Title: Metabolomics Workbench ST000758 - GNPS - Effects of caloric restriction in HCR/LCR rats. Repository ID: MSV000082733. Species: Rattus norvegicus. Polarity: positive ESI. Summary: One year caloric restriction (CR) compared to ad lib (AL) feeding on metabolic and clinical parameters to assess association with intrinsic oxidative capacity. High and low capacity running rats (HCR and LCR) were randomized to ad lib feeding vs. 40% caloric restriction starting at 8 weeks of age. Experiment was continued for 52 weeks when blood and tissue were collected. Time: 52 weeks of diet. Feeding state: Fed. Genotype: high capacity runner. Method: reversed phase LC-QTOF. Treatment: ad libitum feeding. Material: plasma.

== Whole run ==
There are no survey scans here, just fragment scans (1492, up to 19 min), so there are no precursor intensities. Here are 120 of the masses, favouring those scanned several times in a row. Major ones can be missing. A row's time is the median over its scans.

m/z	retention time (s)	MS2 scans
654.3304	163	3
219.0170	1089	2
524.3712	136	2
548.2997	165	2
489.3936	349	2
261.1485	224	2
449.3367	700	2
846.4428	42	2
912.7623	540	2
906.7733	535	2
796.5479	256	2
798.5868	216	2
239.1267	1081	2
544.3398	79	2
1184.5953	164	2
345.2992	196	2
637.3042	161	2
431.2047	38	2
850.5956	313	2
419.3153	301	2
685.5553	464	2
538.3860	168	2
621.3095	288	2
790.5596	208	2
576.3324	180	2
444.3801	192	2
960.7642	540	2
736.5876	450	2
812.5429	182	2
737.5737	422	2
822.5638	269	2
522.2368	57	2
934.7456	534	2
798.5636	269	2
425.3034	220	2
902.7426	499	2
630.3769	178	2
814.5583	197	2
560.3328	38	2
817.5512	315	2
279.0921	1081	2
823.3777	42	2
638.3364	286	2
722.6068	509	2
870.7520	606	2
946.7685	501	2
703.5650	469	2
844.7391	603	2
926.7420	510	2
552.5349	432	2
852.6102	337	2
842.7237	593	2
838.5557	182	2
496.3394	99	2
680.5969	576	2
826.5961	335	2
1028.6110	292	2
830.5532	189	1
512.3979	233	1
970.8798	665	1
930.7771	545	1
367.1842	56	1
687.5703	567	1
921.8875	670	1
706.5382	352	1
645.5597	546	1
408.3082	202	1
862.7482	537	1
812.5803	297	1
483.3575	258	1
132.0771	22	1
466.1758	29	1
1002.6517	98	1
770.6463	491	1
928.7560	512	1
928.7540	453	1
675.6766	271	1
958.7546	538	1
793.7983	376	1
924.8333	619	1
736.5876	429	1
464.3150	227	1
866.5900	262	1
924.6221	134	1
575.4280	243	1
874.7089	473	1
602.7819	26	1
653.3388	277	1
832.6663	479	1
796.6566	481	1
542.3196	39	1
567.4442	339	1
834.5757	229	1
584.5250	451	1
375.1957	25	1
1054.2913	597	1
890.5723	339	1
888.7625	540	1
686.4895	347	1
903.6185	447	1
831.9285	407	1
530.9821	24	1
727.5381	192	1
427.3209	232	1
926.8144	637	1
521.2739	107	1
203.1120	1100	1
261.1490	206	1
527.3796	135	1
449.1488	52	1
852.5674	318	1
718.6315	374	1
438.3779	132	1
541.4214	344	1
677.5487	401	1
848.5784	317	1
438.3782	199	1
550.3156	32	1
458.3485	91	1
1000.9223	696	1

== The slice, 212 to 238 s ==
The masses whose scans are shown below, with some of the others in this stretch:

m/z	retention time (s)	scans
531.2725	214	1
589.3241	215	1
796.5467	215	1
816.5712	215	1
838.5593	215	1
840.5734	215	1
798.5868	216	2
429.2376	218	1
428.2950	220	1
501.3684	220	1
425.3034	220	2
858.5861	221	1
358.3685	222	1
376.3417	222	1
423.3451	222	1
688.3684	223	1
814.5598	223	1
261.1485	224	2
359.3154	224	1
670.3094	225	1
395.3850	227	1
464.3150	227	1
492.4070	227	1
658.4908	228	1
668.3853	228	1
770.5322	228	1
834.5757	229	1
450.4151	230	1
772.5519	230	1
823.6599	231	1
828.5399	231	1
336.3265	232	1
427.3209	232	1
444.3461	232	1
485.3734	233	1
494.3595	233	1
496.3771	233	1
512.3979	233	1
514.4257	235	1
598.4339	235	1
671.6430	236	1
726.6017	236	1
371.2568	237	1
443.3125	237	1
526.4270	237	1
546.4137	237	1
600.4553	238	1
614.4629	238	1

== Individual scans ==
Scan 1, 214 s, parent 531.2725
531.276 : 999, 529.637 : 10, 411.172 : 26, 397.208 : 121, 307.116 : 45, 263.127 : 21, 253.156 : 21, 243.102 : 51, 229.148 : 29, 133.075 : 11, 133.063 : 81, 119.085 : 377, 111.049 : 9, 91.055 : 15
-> Best ion formula, uncertain: C33H39O6+. This ion alone may not settle the call. Confidence 0.58.
Fragment ions: 119.085 C9H11+ | 243.102 C15H15O3+ | 263.127 C15H19O4+ | 531.276 precursor

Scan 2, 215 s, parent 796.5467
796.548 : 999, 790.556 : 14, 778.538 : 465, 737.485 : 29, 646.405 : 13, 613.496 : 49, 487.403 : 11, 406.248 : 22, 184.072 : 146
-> Likely formula C44H78NO9P ([M+H]+, ion C44H79NO9P+). Confidence 0.80.
Fragment ions: 184.072 C5H15NO4P+ | 778.538 C44H77NO8P+ | 796.548 precursor

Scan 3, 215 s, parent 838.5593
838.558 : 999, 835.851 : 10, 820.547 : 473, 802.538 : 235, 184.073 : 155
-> A weak lead: PC 38:6;O2, C46H80NO10P, [M+H]+. Confidence 0.51.
Fragment ions: 184.073 C5H15NO4P+ | 802.538 C46H77NO8P+ | 820.547 C46H79NO9P+ | 838.558 precursor

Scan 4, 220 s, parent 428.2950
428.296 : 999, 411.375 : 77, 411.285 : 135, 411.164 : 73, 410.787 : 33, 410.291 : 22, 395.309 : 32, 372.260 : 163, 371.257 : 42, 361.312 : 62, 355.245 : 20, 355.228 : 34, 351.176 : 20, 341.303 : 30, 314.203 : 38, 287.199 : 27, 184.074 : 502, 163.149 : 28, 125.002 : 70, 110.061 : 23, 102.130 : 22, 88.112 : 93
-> Low-mass fragments fit 163.149 C12H19+, 88.112 C5H14N+.

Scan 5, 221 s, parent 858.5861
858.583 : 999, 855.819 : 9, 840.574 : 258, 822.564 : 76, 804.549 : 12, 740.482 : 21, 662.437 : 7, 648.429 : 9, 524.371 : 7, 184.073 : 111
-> Losses from the precursor: H2O to 840.574, 2 H2O to 822.564.

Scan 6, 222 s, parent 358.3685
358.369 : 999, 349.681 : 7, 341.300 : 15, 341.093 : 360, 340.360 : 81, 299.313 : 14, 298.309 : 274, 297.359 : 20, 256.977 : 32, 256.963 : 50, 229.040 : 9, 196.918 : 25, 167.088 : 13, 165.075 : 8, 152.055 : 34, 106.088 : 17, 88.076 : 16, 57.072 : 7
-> Best ion formula, uncertain: C22H48NO2+.

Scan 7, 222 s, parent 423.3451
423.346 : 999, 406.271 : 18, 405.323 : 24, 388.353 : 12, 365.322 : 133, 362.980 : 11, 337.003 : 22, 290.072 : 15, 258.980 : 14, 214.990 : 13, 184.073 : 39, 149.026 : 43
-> Ion formula C24H48NaO4+; adduct and structure open. This ion alone may not settle the call.

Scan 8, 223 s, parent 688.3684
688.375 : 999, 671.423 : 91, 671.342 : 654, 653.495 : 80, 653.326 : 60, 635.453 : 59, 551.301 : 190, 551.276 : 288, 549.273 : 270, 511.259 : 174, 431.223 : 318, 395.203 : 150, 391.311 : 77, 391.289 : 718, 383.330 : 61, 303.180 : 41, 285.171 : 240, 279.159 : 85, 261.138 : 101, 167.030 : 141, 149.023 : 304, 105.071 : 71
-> Losses from the precursor: NH3 to 671.342. Low-mass fragments fit 105.071 C8H9+. Formula candidates: C29H58N3O13S+ 0.13.

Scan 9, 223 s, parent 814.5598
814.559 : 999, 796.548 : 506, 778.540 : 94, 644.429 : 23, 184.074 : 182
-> Best ion formula, uncertain: C44H81NO10P+. Confidence 0.83. Class: Glycerophospholipids.
Fragment ions: 184.074 C5H15NO4P+ | 644.429 C34H63NO8P+ | 778.540 C44H77NO8P+ | 796.548 C44H79NO9P+ | 814.559 precursor

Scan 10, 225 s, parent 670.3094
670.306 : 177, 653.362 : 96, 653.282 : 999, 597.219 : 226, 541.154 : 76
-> Losses from the precursor: NH3 to 653.282. Formula candidates: C32H48NO14+ 0.22.

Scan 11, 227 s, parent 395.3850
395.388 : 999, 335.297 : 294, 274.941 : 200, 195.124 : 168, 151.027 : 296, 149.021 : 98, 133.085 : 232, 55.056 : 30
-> Best ion formula, uncertain: C26H51O2+. This scan alone may not settle the call.

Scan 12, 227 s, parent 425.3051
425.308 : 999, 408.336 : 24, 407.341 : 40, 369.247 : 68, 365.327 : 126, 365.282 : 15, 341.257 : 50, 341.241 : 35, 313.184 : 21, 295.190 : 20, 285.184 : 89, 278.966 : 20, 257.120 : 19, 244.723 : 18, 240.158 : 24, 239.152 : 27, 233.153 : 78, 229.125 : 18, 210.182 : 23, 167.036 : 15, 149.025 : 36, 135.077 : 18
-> Best ion formula, uncertain: C28H41O3+. This scan alone may not settle the call.

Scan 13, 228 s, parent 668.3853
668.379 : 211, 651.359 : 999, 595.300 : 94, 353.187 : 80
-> Losses from the precursor: NH3 to 651.359. Formula candidates: C41H51FN3O4+ 0.10.

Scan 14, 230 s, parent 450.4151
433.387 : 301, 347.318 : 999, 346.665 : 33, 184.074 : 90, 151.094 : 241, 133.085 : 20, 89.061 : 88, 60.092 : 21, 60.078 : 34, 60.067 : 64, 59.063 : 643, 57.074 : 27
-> Best ion formula, uncertain: C25H56NO5+.

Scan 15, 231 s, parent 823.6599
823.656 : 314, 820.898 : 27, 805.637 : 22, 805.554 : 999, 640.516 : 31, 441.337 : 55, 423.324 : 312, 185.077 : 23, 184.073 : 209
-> Best ion formula, uncertain: C54H88NaO4+.

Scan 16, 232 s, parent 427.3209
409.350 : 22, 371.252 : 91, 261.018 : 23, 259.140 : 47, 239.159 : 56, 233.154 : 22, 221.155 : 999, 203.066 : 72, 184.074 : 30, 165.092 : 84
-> Best ion formula, uncertain: C28H43O3+. This scan alone may not settle the call. Confidence 0.78.
Fragment ions: 165.092 C10H13O2+ | 221.155 C14H21O2+

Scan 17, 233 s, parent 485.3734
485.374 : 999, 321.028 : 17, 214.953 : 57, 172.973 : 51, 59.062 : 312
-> Ion formula C30H49N2O3+; adduct and structure open. This ion alone may not settle the call.

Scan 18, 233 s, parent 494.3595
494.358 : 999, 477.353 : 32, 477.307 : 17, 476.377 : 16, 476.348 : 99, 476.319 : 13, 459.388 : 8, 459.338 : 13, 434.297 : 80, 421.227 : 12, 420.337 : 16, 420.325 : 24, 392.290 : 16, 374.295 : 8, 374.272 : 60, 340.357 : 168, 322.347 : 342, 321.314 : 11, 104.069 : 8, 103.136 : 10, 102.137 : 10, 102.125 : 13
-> Likely the lipid LPE O-20:1 (C25H52NO6P, [M+H]+). Confidence 0.86.
Fragment ions: 322.347 C22H44N+ | 340.357 C22H46NO+ | 420.325 C22H47NO4P+ | 476.348 C25H51NO5P+ | 494.358 precursor

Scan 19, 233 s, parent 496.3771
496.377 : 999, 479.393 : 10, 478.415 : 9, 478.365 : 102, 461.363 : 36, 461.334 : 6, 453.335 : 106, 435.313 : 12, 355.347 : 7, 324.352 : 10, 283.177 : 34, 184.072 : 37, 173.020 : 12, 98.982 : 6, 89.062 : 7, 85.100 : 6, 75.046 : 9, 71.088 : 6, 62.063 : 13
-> A weak lead: LPC O-17:0, C25H54NO6P, [M+H]+. This scan alone may not settle the call. Confidence 0.51.
Fragment ions: 453.335 C23H50O6P+ | 478.365 C25H53NO5P+ | 496.377 precursor

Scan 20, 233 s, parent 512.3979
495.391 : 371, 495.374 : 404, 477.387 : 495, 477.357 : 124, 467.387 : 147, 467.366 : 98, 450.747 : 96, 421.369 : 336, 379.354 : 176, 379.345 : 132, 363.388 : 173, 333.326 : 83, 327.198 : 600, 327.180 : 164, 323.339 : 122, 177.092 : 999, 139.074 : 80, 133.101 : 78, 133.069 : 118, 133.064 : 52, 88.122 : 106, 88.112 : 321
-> Losses from the precursor: NH3 to 495.374. Low-mass fragments fit 133.101 C10H13+, 88.112 C5H14N+.

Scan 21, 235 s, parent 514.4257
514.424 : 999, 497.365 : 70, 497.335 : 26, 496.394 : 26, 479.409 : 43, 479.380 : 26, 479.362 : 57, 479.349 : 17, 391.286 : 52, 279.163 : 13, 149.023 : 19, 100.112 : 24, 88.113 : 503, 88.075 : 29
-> Low-mass fragments fit 88.113 C5H14N+, 88.075 C4H10NO+. Formula candidates: C33H56NO3+ 0.47.

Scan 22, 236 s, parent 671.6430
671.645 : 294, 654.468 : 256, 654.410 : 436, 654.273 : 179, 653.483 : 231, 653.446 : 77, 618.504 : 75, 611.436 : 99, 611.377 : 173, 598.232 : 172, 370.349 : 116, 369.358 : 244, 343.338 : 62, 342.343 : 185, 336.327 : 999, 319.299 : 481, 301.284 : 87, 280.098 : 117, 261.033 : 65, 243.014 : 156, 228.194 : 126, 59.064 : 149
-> Ion formula C44H83N2O2+; adduct and structure open. This scan alone may not settle the call.

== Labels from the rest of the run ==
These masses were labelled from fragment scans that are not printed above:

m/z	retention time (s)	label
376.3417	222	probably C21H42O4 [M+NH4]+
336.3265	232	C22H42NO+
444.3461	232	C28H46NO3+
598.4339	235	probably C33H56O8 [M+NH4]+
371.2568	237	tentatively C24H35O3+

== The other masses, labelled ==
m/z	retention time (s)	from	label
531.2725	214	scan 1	tentatively C33H39O6+
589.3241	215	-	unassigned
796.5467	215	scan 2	probably C44H78NO9P [M+H]+
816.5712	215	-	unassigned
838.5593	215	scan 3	tentatively PC 38:6;O2, C46H80NO10P [M+H]+
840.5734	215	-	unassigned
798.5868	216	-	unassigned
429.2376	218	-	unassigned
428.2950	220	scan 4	unassigned
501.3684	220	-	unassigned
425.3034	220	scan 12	tentatively C28H41O3+
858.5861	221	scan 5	unassigned
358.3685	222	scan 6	tentatively C22H48NO2+
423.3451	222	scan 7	probably C24H48NaO4+
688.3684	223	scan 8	unassigned
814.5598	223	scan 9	tentatively C44H81NO10P+
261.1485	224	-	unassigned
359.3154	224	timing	probably [M+H]+ of the molecule that gives 376.3417 (C21H42O4)
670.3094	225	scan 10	unassigned
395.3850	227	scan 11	tentatively C26H51O2+
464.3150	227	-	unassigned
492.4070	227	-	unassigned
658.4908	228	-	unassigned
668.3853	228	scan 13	unassigned
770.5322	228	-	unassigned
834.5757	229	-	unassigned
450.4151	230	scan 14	tentatively C25H56NO5+
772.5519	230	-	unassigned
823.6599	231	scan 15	tentatively C54H88NaO4+
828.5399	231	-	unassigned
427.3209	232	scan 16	tentatively C28H43O3+
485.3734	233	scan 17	probably C30H49N2O3+
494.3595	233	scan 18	likely LPE O-20:1, C25H52NO6P [M+H]+
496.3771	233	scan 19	tentatively LPC O-17:0, C25H54NO6P [M+H]+
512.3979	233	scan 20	unassigned
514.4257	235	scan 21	unassigned
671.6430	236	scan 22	probably C44H83N2O2+
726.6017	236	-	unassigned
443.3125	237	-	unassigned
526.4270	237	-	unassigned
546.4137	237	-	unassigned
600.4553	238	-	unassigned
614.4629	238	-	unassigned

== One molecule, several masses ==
- At 222 s, 2 masses probably come from one molecule, C21H42O4: 376.3417 [M+NH4]+ and 359.3154 [M+H]+.